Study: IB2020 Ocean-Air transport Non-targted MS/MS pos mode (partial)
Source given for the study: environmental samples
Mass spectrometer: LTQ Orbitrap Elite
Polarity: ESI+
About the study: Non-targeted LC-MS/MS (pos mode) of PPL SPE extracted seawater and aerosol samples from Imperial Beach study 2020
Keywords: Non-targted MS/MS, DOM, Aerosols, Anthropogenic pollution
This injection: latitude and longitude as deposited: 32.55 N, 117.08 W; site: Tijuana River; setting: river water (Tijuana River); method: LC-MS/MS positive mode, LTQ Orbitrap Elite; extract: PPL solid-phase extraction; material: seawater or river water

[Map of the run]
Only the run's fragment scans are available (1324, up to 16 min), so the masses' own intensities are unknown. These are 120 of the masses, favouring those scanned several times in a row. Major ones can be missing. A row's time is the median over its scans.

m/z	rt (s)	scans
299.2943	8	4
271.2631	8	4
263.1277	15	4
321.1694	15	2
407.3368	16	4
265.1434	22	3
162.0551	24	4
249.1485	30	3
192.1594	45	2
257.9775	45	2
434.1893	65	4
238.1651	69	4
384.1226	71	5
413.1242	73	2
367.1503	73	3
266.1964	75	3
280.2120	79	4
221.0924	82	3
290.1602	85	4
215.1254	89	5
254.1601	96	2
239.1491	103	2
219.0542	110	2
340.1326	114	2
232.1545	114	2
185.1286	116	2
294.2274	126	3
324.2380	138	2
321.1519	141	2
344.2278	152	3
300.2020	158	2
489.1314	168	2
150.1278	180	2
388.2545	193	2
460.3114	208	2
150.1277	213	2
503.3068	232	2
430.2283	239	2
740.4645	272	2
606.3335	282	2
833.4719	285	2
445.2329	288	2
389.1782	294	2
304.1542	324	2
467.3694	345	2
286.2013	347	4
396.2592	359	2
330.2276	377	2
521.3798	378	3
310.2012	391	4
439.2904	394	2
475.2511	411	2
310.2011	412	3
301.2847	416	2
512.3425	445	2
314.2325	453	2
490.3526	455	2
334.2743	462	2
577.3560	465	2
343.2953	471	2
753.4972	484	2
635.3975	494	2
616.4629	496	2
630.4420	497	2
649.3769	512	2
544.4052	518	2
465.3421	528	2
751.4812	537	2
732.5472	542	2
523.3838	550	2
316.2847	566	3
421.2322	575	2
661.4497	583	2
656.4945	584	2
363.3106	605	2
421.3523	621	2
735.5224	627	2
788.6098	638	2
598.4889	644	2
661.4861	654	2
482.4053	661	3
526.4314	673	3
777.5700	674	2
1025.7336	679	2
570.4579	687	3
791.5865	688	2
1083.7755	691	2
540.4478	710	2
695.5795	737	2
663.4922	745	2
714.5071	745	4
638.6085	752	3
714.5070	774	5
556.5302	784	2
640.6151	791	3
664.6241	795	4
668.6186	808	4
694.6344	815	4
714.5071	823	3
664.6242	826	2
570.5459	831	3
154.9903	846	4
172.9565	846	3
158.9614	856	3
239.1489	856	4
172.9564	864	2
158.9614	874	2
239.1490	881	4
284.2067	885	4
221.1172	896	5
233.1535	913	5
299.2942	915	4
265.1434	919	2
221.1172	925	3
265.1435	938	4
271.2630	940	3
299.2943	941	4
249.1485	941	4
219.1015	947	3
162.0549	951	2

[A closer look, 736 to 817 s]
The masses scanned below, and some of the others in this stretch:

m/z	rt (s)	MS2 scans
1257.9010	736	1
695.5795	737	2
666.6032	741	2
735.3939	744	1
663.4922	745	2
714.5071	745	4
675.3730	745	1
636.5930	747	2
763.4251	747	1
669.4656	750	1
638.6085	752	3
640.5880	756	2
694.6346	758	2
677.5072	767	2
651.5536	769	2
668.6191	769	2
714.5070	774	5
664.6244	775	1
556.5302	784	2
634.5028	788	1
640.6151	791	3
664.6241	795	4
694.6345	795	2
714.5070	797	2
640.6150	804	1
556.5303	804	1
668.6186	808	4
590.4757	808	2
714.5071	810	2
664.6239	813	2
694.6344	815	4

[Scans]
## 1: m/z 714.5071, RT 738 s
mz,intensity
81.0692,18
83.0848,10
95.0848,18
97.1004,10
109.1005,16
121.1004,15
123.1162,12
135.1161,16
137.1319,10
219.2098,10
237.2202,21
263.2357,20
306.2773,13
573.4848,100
Assigned ions: 573.4848 C37H65O4+, 263.2357 C18H31O+, 237.2202 C16H29O+, 135.1161 C10H15+, 95.0848 C7H11+, 81.0692 C6H9+. Fragments are those of a phosphatidylethanolamine. Mass fits PE 34:3, C39H72NO8P, as [M+H]+.

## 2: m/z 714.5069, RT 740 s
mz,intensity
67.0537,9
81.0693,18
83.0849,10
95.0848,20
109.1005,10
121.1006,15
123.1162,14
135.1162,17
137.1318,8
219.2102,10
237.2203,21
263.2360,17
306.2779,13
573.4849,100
Assigned product ions: 573.4849 C37H65O4+, 237.2203 C16H29O+, 95.0848 C7H11+. PE 34:3, C39H72NO8P, [M+H]+; phosphatidylethanolamine by its class-specific fragments.

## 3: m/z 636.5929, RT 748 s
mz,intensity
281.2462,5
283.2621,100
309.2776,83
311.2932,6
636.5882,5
Tentative composition C40H78NO4+. Class: Fatty Acyls.

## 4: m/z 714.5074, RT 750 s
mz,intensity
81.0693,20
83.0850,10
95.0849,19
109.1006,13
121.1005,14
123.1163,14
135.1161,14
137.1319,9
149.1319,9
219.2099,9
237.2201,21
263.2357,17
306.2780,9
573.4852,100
Peaks explained: 573.4852 C37H65O4+, 237.2201 C16H29O+, 81.0693 C6H9+. PE 34:3, C39H72NO8P, [M+H]+; phosphatidylethanolamine by its class-specific fragments. Sum composition; the individual chains are not resolved.

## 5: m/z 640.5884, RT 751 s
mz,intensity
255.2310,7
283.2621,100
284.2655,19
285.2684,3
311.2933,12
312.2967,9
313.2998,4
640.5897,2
Tentative composition C39H78NO5+.

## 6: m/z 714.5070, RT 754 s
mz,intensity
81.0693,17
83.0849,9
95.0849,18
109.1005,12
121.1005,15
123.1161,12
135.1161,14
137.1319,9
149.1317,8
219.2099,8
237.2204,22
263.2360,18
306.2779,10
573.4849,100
Level 3: PE 34:3 | C39H72NO8P | [M+H]+.

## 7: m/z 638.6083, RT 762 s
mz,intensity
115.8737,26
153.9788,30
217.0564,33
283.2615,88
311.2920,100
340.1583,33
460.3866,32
The ion is C40H80NO4+.

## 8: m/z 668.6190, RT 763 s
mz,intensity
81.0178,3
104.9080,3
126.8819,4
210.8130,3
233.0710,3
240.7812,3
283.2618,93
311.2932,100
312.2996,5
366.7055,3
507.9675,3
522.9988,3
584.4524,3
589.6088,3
Tentative composition C41H82NO5+.

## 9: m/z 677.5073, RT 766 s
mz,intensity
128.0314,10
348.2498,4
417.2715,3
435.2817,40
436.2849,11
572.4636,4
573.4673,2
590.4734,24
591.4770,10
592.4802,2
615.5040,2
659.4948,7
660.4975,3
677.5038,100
Assigned ions: 659.4948 C37H68N2NaO6+, 590.4734 C34H65NNaO5+, 435.2817 C22H40N2NaO5+, 128.0314 C3H7NNaO3+. C37H70N2NaO7+; most likely C37H70N2O7 as [M+Na]+. No structure assigned. Class: Carboxylic acids and derivatives.
Possible structures for C37H70N2O7 [M+Na]+ (probability):
  0.48 CC(C)CCCCCCCCCCCC(=O)OC(CCCCCCCCCCCC(C)C)CC(=O)NCC(=O)NC(CO)C(=O)O
  0.07 NAGlySer 15:0/17:0, CCCCCCCCCCCCCCC(=O)OC(CCCCCCCC)CCCCCCCC(=O)NCC(=O)NC(CO)C(=O)O
  0.05 CCCC(C)CCCCCCCCCC(CC(=O)NCC(=O)NC(CO)C(=O)O)OC(=O)CCCCCCCCCCCC(C)C
  0.40 not listed

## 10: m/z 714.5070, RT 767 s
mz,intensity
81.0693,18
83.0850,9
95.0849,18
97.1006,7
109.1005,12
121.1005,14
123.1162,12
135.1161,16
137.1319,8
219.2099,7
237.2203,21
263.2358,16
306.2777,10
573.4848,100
[M+H]+ of PE 34:3, C39H72NO8P (rule-based lipid annotation). Sum composition; the individual chains are not resolved.

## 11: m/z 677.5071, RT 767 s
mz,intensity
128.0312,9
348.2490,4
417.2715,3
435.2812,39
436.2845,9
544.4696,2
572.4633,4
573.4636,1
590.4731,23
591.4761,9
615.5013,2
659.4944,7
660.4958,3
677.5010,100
Fragment formulas: 659.4944 C37H68N2NaO6+, 590.4731 C34H65NNaO5+, 435.2812 C22H40N2NaO5+, 417.2715 C22H38N2NaO4+, 348.2490 C19H35NNaO3+, 128.0312 C3H7NNaO3+. C37H70N2NaO7+; most likely C37H70N2O7 as [M+Na]+. No structure assigned. Class: Carboxylic acids and derivatives.
Possible structures for C37H70N2O7 [M+Na]+ (probability):
  0.48 CC(C)CCCCCCCCCCCC(=O)OC(CCCCCCCCCCCC(C)C)CC(=O)NCC(=O)NC(CO)C(=O)O
  0.07 NAGlySer 15:0/17:0, CCCCCCCCCCCCCCC(=O)OC(CCCCCCCC)CCCCCCCC(=O)NCC(=O)NC(CO)C(=O)O
  0.05 CCCC(C)CCCCCCCCCC(CC(=O)NCC(=O)NC(CO)C(=O)O)OC(=O)CCCCCCCCCCCC(C)C
  0.40 not listed

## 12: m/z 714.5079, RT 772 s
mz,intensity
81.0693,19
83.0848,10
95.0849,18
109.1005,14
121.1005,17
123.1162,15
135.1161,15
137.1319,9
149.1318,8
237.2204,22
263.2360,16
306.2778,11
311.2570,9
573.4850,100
Level 3: PE 34:3 | C39H72NO8P | [M+H]+. Only the total of carbons and double bonds is known.

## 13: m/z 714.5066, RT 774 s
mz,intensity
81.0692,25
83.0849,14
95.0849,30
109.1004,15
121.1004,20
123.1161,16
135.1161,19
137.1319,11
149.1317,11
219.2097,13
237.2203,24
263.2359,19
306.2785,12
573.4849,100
Peaks explained: 573.4849 C37H65O4+, 95.0849 C7H11+, 81.0692 C6H9+. Fragments are those of a phosphatidylethanolamine. Mass fits PE 34:3, C39H72NO8P, as [M+H]+.

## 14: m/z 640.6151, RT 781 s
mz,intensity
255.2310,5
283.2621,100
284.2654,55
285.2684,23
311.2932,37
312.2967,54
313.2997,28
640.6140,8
Tentative composition C40H80NO4+. The selected precursor is its M+2 isotope peak.

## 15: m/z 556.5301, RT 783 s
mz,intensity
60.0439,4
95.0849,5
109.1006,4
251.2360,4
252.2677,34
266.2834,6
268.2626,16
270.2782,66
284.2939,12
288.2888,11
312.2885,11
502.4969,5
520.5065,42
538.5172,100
Peaks explained: 538.5172 C34H68NO3+, 270.2782 C17H36NO+. C34H70NO4+; most likely C34H69NO4 as [M+H]+. No structure assigned. Class: Sphingolipids.

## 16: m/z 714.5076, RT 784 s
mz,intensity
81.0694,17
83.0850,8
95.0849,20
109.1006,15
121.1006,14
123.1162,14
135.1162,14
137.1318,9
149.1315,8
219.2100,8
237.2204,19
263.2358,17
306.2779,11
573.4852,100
Fragments: 573.4852 C37H65O4+, 263.2358 C18H31O+, 237.2204 C16H29O+, 109.1006 C8H13+, 95.0849 C7H11+, 81.0694 C6H9+. Lipid: PE 34:3 (C39H72NO8P, [M+H]+).

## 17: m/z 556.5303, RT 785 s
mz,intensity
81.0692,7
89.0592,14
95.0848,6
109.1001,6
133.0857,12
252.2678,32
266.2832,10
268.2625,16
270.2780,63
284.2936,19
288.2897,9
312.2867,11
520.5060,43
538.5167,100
Assigned ions: 538.5167 C34H68NO3+, 520.5060 C34H66NO2+, 284.2936 C18H38NO+, 270.2780 C17H36NO+, 268.2625 C17H34NO+, 252.2678 C17H34N+. C34H70NO4+; most likely C34H69NO4 as [M+H]+. No structure assigned. Class: Sphingolipids.

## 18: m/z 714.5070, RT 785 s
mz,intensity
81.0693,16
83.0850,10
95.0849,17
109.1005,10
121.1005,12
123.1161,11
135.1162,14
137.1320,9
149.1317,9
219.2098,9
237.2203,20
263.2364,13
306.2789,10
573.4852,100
Fragments: 573.4852 C37H65O4+, 237.2203 C16H29O+, 95.0849 C7H11+. Fragments are those of a phosphatidylethanolamine. Mass fits PE 34:3, C39H72NO8P, as [M+H]+. Sum composition; the individual chains are not resolved.

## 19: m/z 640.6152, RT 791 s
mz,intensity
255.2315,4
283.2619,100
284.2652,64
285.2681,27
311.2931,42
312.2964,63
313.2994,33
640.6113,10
Tentative composition C40H80NO4+. The selected precursor is its M+2 isotope peak.

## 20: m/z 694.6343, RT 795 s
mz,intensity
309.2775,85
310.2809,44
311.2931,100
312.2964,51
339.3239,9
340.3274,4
Tentative composition C43H84NO5+.
Possible structures for C43H84NO5 [M]+ (probability):
  0.48 CCCCCCCCC=CCCCCCCCC(=O)OCC[N+](C)(CCO)CCOC(=O)CCCCCCCCCCCCCCCCC
  0.52 not listed

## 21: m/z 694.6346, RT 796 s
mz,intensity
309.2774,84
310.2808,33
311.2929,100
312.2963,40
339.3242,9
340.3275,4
Assigned product ions: 339.3242 C22H43O2+, 311.2929 C20H39O2+, 309.2774 C20H37O2+. Tentative composition C43H84NO5+.
Possible structures for C43H84NO5 [M]+ (probability):
  0.48 CCCCCCCCC=CCCCCCCCC(=O)OCC[N+](C)(CCO)CCOC(=O)CCCCCCCCCCCCCCCCC
  0.52 not listed

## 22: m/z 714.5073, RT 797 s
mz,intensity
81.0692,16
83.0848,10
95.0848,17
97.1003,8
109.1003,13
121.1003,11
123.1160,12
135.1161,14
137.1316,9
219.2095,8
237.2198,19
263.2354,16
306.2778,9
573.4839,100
Assigned ions: 573.4839 C37H65O4+, 263.2354 C18H31O+, 237.2198 C16H29O+, 135.1161 C10H15+, 95.0848 C7H11+, 81.0692 C6H9+. [M+H]+ of PE 34:3, C39H72NO8P (rule-based lipid annotation).

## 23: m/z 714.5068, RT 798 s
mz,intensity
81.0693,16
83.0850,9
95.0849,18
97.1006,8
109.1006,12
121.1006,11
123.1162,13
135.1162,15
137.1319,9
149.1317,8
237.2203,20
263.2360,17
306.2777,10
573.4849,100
PE 34:3, C39H72NO8P, [M+H]+; phosphatidylethanolamine by its class-specific fragments.

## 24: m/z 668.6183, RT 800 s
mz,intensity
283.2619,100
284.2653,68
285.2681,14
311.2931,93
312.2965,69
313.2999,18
Tentative composition C41H82NO5+.

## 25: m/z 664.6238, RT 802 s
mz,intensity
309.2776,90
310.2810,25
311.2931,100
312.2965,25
Tentative composition C42H82NO4+. This scan alone may not settle the call.

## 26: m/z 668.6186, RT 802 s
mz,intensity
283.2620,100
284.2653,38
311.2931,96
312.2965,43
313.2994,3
Fragment formulas: 311.2931 C20H39O2+, 283.2620 C18H35O2+. Tentative composition C41H82NO5+.

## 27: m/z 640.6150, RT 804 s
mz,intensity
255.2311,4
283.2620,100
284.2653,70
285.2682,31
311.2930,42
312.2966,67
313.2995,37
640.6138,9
Tentative composition C40H80NO4+. The selected precursor is its M+2 isotope peak.

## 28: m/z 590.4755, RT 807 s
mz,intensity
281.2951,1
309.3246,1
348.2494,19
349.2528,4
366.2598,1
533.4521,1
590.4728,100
C34H65NNaO5+; most likely C34H65NO5 as [M+Na]+. No structure assigned. Class: Carboxylic acids and derivatives.
Possible structures for C34H65NO5 [M+Na]+ (probability):
  0.49 CC(C)CCCCCCCCCCCC(=O)OC(CCCCCCCCCCCC(C)C)CC(=O)NCC(=O)O
  0.16 NAGly 15:0/17:0, CCCCCCCCCCCCCCC(=O)OC(CCCCCCCC)CCCCCCCC(=O)NCC(=O)O
  0.05 CCCCCCCCCCCCCCC(CC(=O)NCC(=O)O)OC(=O)CCCCCCCCCCCC(C)C
  0.30 not listed

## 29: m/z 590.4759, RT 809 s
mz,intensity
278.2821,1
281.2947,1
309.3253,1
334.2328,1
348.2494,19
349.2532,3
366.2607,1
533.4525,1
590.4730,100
C34H65NNaO5+; most likely C34H65NO5 as [M+Na]+. No structure assigned. Class: Carboxylic acids and derivatives.
Possible structures for C34H65NO5 [M+Na]+ (probability):
  0.49 CC(C)CCCCCCCCCCCC(=O)OC(CCCCCCCCCCCC(C)C)CC(=O)NCC(=O)O
  0.16 NAGly 15:0/17:0, CCCCCCCCCCCCCCC(=O)OC(CCCCCCCC)CCCCCCCC(=O)NCC(=O)O
  0.05 CCCCCCCCCCCCCCC(CC(=O)NCC(=O)O)OC(=O)CCCCCCCCCCCC(C)C
  0.30 not listed

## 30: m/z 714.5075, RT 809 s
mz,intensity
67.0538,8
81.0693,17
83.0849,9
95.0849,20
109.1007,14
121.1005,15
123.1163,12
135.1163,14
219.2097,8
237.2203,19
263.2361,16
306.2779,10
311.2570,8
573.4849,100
Fragment formulas: 573.4849 C37H65O4+, 95.0849 C7H11+. PE 34:3, C39H72NO8P, [M+H]+; phosphatidylethanolamine by its class-specific fragments. Sum composition; the individual chains are not resolved.

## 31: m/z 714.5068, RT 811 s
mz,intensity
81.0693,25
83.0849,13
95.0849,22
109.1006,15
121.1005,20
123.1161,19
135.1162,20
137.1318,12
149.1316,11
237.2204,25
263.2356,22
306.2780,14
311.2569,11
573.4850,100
Fragments: 573.4850 C37H65O4+, 237.2204 C16H29O+, 81.0693 C6H9+. PE 34:3, C39H72NO8P, [M+H]+; phosphatidylethanolamine by its class-specific fragments. Sum composition; the individual chains are not resolved.

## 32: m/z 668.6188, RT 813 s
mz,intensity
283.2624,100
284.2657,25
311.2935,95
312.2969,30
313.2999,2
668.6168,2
Assigned ions: 311.2935 C20H39O2+, 283.2624 C18H35O2+. Tentative composition C41H82NO5+.

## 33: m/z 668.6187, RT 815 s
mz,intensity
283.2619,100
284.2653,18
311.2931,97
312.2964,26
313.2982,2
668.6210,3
Tentative composition C41H82NO5+.

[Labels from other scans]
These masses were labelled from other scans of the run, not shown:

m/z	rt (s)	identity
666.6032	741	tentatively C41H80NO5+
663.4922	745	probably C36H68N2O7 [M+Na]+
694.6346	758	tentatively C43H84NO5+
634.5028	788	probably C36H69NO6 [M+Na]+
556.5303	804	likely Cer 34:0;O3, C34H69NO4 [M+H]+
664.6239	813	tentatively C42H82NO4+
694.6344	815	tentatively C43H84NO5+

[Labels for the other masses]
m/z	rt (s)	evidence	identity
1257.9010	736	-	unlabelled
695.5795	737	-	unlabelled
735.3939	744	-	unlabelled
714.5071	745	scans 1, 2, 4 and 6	PE 34:3, C39H72NO8P [M+H]+
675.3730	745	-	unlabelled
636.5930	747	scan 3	tentatively C40H78NO4+
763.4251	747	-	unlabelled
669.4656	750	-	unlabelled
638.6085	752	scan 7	probably C40H80NO4+
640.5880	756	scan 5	tentatively C39H78NO5+
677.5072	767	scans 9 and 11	probably C37H70N2O7 [M+Na]+
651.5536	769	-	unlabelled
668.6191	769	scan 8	tentatively C41H82NO5+
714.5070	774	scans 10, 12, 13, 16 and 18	PE 34:3, C39H72NO8P [M+H]+
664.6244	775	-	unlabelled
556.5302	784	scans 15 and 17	probably C34H69NO4 [M+H]+
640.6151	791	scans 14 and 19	perhaps an isotope peak of C40H80NO4+
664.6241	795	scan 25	tentatively C42H82NO4+
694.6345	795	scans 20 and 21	tentatively C43H84NO5+
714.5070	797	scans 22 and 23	PE 34:3, C39H72NO8P [M+H]+
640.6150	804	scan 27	perhaps an isotope peak of C40H80NO4+
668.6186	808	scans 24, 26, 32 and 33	tentatively C41H82NO5+
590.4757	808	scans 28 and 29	probably C34H65NO5 [M+Na]+
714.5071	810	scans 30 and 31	PE 34:3, C39H72NO8P [M+H]+